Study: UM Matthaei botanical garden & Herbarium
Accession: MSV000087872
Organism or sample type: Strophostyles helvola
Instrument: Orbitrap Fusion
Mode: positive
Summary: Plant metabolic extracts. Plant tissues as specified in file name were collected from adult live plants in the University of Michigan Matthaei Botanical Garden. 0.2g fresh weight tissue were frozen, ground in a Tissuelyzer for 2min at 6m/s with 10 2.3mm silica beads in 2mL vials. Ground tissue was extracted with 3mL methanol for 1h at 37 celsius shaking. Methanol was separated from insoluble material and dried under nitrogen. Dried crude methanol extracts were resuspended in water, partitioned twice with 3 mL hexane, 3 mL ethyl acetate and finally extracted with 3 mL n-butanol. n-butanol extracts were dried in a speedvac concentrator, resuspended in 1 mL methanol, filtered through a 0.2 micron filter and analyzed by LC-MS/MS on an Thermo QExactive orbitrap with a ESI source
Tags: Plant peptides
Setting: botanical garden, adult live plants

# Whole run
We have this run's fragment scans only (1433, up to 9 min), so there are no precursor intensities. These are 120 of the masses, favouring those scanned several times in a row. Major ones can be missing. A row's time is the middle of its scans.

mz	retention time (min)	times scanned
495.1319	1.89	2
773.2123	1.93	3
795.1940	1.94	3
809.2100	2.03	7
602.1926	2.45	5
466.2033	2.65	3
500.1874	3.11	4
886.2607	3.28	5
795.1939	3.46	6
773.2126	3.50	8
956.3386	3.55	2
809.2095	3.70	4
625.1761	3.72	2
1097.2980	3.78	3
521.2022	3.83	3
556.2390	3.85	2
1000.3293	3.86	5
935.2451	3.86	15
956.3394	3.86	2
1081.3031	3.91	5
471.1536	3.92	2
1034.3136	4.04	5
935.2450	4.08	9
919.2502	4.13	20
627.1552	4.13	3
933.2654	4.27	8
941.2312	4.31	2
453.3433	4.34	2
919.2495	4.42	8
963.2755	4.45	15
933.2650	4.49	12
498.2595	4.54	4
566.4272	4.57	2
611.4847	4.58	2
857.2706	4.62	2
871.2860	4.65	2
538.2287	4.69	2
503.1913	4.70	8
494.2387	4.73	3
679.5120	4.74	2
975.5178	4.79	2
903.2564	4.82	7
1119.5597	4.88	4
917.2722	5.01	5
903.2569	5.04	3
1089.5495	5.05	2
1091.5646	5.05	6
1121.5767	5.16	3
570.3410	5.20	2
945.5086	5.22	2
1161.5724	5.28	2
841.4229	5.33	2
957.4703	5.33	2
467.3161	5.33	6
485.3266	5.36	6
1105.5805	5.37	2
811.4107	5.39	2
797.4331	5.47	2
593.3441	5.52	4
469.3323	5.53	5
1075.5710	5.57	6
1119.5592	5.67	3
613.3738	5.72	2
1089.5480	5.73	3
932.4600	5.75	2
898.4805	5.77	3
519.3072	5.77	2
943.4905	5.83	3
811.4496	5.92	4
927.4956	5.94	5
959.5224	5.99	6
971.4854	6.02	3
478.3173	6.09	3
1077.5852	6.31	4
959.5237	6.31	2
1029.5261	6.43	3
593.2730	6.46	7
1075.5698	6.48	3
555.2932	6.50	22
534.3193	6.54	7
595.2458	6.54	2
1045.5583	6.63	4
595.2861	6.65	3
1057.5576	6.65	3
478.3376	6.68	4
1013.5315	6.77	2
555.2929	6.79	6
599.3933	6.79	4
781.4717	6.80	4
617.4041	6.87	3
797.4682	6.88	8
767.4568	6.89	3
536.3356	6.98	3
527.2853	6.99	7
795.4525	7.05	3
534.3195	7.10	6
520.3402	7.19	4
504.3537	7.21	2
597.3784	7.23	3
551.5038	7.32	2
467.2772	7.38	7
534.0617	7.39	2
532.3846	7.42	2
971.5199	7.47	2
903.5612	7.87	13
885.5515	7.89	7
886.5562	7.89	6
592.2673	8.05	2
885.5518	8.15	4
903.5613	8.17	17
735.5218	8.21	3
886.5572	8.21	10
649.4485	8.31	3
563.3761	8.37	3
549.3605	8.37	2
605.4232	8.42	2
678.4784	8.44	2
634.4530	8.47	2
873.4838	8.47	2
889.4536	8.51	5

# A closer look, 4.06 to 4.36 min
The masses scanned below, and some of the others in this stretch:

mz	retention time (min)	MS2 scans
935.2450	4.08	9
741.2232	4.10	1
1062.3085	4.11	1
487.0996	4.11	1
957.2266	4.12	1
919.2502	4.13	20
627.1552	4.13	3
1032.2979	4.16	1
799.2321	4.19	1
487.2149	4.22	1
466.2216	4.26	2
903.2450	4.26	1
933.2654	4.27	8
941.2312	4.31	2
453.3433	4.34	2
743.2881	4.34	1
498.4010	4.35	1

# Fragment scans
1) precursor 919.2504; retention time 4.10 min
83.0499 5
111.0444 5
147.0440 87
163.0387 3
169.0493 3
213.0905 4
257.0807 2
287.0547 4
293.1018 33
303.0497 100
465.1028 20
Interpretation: Ion formula C42H47O23+; adduct and structure open. Estimated probability 1.00. Likely class: Flavonoids.
Peak assignments:
  465.1028: C21H21O12+
  303.0497: C15H11O7+
  293.1018: C15H17O6+
  147.0440: C9H7O2+
  111.0444: C6H7O2+
  83.0499: C5H7O+

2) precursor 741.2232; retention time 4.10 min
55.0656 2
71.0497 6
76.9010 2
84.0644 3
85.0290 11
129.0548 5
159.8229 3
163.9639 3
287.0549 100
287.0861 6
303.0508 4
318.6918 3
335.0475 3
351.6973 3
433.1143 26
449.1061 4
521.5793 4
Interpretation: C33H41O19+; most likely C33H40O19 as [M+H]+. No structure assigned. Estimated probability 0.98. Likely class: Flavonoids.
Peak assignments:
  433.1143: C21H21O10+
  287.0549: C15H11O6+
  129.0548: C6H9O3+
  85.0290: C4H5O2+
  71.0497: C4H7O+
Structure candidates for C33H40O19 [M+H]+, most likely first:
  16% Kaempferol-3-Glucoside-2''-Rhamnoside-7-Rhamnoside, CC1OC(Oc2cc(O)c3c(=O)c(OC4OC(CO)C(O)C(O)C4OC4OC(C)C(O)C(O)C4O)c(-c4ccc(O)cc4)oc3c2)C(O)C(O)C1O
  10% CC1OC(Oc2cc(O)c3c(=O)c(OC4OC(C)C(O)C(O)C4OC4OC(CO)C(O)C(O)C4O)c(-c4ccc(O)cc4)oc3c2)C(O)C(O)C1O
  9% CC1OC(Oc2c(-c3ccc(O)cc3)oc3cc(OC4OC(CO)C(O)C(O)C4OC4OC(C)C(O)C(O)C4O)cc(O)c3c2=O)C(O)C(O)C1O
  8% CC1OC(Oc2cc(O)c3c(=O)c(OC4OC(C)C(OC5OC(CO)C(O)C(O)C5O)C(O)C4O)c(-c4ccc(O)cc4)oc3c2)C(O)C(O)C1O
  57% none of these

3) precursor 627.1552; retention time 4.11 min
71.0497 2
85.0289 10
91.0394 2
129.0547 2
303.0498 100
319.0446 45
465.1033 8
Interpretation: C27H31O17+; most likely C27H30O17 as [M+H]+. No structure assigned. Estimated probability 0.98.
Peak assignments:
  465.1033: C21H21O12+
  319.0446: C15H11O8+
  303.0498: C15H11O7+
  85.0289: C4H5O2+

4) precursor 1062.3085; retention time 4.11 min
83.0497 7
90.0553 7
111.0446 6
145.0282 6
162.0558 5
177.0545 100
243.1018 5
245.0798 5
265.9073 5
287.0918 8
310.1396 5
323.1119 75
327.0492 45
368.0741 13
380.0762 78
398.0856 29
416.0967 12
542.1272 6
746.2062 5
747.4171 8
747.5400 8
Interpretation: Ion formula probably C48H56NO26+. This ion alone may not settle the call. Estimated probability 0.63.
Peak assignments:
  416.0967: C20H18NO9+
  398.0856: C17H18O11+•
  380.0762: C20H14NO7+
  368.0741: C16H16O10+•
  327.0492: C17H11O7+
  323.1119: C16H19O7+
  287.0918: C16H15O5+
  243.1018: C15H15O3+
  177.0545: C10H9O3+
  162.0558: C9H8NO2+
  145.0282: C9H5O2+
  111.0446: C6H7O2+
  90.0553: C3H8NO2+
  83.0497: C5H7O+

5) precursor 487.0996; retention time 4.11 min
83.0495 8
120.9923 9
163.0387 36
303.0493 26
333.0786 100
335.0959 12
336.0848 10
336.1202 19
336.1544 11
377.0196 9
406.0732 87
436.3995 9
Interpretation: By mass alone: 83.0495 C5H7O+. Candidate ion formulas, none certain: C19H23N2O11S+ 0.19. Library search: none.

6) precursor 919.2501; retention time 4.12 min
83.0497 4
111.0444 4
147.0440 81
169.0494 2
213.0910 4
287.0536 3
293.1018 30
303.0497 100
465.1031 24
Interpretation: Ion formula C42H47O23+; adduct and structure open. Estimated probability 1.00. Likely class: Flavonoids.
Peak assignments:
  465.1031: C21H21O12+
  303.0497: C15H11O7+
  293.1018: C15H17O6+
  147.0440: C9H7O2+
  111.0444: C6H7O2+

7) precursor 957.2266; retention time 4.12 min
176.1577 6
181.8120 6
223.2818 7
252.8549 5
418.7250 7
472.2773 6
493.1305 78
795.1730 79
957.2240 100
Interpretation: C42H46NaO24+; most likely C42H46O24 as [M+Na]+. No structure assigned. Estimated probability 0.80. Likely class: Flavonoids.
Peak assignments:
  957.2240: C42H46NaO24+ (precursor)
  795.1730: C36H36NaO19+
Structure candidates for C42H46O24 [M+Na]+, most likely first:
  20% O=C(C=Cc1ccc(O)cc1)OC1C(OC2C(Oc3c(-c4ccc(O)c(O)c4)oc4cc(OC5OC(CO)C(O)C(O)C5O)cc(O)c4c3=O)OC(CO)C(O)C2O)OC(CO)C(O)C1O
  80% none of these

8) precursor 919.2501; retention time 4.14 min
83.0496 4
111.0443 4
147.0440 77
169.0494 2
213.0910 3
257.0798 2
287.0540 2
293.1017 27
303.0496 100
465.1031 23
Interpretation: Ion formula C42H47O23+; adduct and structure open. Estimated probability 1.00. Likely class: Flavonoids.
Peak assignments:
  465.1031: C21H21O12+
  303.0496: C15H11O7+
  293.1017: C15H17O6+
  147.0440: C9H7O2+

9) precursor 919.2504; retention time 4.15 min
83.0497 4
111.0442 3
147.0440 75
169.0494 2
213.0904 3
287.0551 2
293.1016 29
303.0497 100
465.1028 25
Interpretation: Ion formula C42H47O23+; adduct and structure open. Estimated probability 1.00. Likely class: Flavonoids.
Peak assignments:
  465.1028: C21H21O12+
  303.0497: C15H11O7+
  293.1016: C15H17O6+
  147.0440: C9H7O2+

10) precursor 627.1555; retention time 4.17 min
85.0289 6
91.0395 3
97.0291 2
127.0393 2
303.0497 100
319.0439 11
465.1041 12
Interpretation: C27H31O17+; most likely C27H30O17 as [M+H]+. No structure assigned. Estimated probability 0.95.
Peak assignments:
  465.1041: C21H21O12+
  303.0497: C15H11O7+
  85.0289: C4H5O2+
Structure candidates for C27H30O17 [M+H]+, most likely first:
  24% q-Gal-glu, O=c1c(OC2OC(CO)C(O)C(O)C2O)c(-c2ccc(O)c(O)c2)oc2cc(OC3OC(CO)C(O)C(O)C3O)cc(O)c12
  7% Quercetin 3-gentiobioside, O=c1c(OC2OC(COC3OC(CO)C(O)C(O)C3O)C(O)C(O)C2O)c(-c2ccc(O)c(O)c2)oc2cc(O)cc(O)c12
  7% Quercetin 3-O-sophoroside, O=c1c(OC2OC(CO)C(O)C(O)C2OC2OC(CO)C(O)C(O)C2O)c(-c2ccc(O)c(O)c2)oc2cc(O)cc(O)c12
  4% Quercetin-3,4'-O-di-beta-glucoside, O=c1c(OC2OC(CO)C(O)C(O)C2O)c(-c2ccc(OC3OC(CO)C(O)C(O)C3O)c(O)c2)oc2cc(O)cc(O)c12
  4% Quercetin 3-beta-laminaribioside, O=c1c(OC2OC(CO)C(O)C(OC3OC(CO)C(O)C(O)C3O)C2O)c(-c2ccc(O)c(O)c2)oc2cc(O)cc(O)c12
  54% none of these

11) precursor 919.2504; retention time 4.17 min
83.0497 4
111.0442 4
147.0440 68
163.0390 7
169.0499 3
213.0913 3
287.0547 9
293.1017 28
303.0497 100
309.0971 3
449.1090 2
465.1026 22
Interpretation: Ion formula C42H47O23+; adduct and structure open. Estimated probability 1.00. Likely class: Flavonoids.
Peak assignments:
  465.1026: C21H21O12+
  303.0497: C15H11O7+
  293.1017: C15H17O6+
  287.0547: C15H11O6+
  163.0390: C9H7O3+
  147.0440: C9H7O2+
  111.0442: C6H7O2+
  83.0497: C5H7O+

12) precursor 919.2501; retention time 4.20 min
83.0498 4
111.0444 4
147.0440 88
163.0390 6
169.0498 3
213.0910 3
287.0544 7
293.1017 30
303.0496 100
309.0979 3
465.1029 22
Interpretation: Ion formula C42H47O23+; adduct and structure open. Estimated probability 1.00. Likely class: Flavonoids.
Peak assignments:
  465.1029: C21H21O12+
  303.0496: C15H11O7+
  293.1017: C15H17O6+
  287.0544: C15H11O6+
  163.0390: C9H7O3+
  147.0440: C9H7O2+

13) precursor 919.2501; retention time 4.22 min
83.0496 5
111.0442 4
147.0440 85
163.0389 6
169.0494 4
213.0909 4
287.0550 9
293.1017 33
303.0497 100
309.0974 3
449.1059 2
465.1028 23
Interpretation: Ion formula C42H47O23+; adduct and structure open. Estimated probability 1.00. Likely class: Flavonoids.
Peak assignments:
  465.1028: C21H21O12+
  303.0497: C15H11O7+
  293.1017: C15H17O6+
  287.0550: C15H11O6+
  213.0909: C14H13O2+
  163.0389: C9H7O3+
  147.0440: C9H7O2+
  111.0442: C6H7O2+
  83.0496: C5H7O+

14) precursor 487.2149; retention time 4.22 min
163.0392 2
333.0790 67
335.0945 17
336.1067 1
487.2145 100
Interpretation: C21H36NaO11+; most likely C21H36O11 as [M+Na]+. No structure assigned. Estimated probability 0.99. Likely class: Fatty Acyls.
Peak assignments:
  487.2145: C21H36NaO11+ (precursor)
  335.0945: C11H20NaO10+
  333.0790: C11H18NaO10+
Structure candidates for C21H36O11 [M+Na]+, most likely first:
  8% C=CC(C)(CCC=C(C)CO)OC1OC(COC2OCC(O)C(O)C2O)C(O)C(O)C1O
  5% C=CC(C)(CCC=C(C)CO)OC1OC(COC2OCC(O)(CO)C2O)C(O)C(O)C1O
  87% none of these

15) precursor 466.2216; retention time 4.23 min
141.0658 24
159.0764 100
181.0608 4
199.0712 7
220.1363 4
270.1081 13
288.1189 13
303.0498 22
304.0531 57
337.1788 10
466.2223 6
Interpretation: Mass differences fit C5H7NO3 to 337.1788. By mass alone: 159.0764 C6H11N2O3+, 141.0658 C6H9N2O2+. No formula scored well. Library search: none.

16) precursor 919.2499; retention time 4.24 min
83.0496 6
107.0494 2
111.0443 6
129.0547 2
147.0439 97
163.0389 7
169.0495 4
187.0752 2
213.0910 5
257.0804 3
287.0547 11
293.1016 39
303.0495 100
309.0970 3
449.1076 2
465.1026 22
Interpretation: Ion formula C42H47O23+; adduct and structure open. Estimated probability 1.00. Likely class: Flavonoids.
Peak assignments:
  465.1026: C21H21O12+
  303.0495: C15H11O7+
  293.1016: C15H17O6+
  287.0547: C15H11O6+
  213.0910: C14H13O2+
  169.0495: C8H9O4+
  163.0389: C9H7O3+
  147.0439: C9H7O2+
  111.0443: C6H7O2+
  83.0496: C5H7O+

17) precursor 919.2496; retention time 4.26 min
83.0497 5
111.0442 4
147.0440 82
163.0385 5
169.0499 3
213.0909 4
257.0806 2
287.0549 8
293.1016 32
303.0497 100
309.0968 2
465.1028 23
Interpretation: Ion formula C42H47O23+; adduct and structure open. Estimated probability 1.00. Likely class: Flavonoids.
Peak assignments:
  465.1028: C21H21O12+
  303.0497: C15H11O7+
  293.1016: C15H17O6+
  287.0549: C15H11O6+
  163.0385: C9H7O3+
  147.0440: C9H7O2+
  111.0442: C6H7O2+
  83.0497: C5H7O+

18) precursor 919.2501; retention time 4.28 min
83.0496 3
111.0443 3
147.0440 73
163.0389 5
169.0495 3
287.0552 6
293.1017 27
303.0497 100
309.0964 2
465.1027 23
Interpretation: Ion formula C42H47O23+; adduct and structure open. Estimated probability 1.00. Likely class: Flavonoids.
Peak assignments:
  465.1027: C21H21O12+
  303.0497: C15H11O7+
  293.1017: C15H17O6+
  287.0552: C15H11O6+
  163.0389: C9H7O3+
  147.0440: C9H7O2+

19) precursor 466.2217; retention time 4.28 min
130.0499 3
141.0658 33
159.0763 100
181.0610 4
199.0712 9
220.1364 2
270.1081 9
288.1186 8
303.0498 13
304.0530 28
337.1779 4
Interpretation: By mass alone: 159.0763 C6H11N2O3+, 141.0658 C6H9N2O2+. Candidate ion formulas, none certain: C19H36N3O8S+ 0.09. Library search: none.

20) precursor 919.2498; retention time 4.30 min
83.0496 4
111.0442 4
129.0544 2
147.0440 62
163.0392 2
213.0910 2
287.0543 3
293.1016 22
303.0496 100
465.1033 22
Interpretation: Ion formula C42H47O23+; adduct and structure open. Estimated probability 1.00. Likely class: Flavonoids.
Peak assignments:
  465.1033: C21H21O12+
  303.0496: C15H11O7+
  293.1016: C15H17O6+
  147.0440: C9H7O2+

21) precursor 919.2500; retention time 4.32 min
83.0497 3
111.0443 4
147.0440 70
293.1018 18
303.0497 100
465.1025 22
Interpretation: Ion formula C42H47O23+; adduct and structure open. Estimated probability 1.00. Likely class: Flavonoids.
Peak assignments:
  465.1025: C21H21O12+
  303.0497: C15H11O7+
  293.1018: C15H17O6+
  147.0440: C9H7O2+

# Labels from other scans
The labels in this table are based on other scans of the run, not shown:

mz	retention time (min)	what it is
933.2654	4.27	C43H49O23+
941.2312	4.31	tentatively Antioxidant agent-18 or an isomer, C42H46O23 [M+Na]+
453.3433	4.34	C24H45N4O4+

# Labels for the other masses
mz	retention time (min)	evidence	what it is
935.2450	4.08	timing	probably [M+H]+ of the molecule that gives 957.2266 (C42H46O24)
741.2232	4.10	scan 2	probably C33H40O19 [M+H]+
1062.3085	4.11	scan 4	tentatively C48H56NO26+
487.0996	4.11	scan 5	not assigned
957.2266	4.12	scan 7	probably C42H46O24 [M+Na]+
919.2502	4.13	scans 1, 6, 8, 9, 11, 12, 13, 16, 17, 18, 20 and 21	C42H47O23+
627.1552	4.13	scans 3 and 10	probably C27H30O17 [M+H]+
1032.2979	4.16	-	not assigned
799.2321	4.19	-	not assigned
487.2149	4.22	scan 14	probably C21H36O11 [M+Na]+
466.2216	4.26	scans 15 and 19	not assigned
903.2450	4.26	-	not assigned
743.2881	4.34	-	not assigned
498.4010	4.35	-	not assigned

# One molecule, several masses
- At 4.12 min, 2 masses probably come from one molecule, C42H46O24: 957.2266 [M+Na]+ and 935.2450 [M+H]+.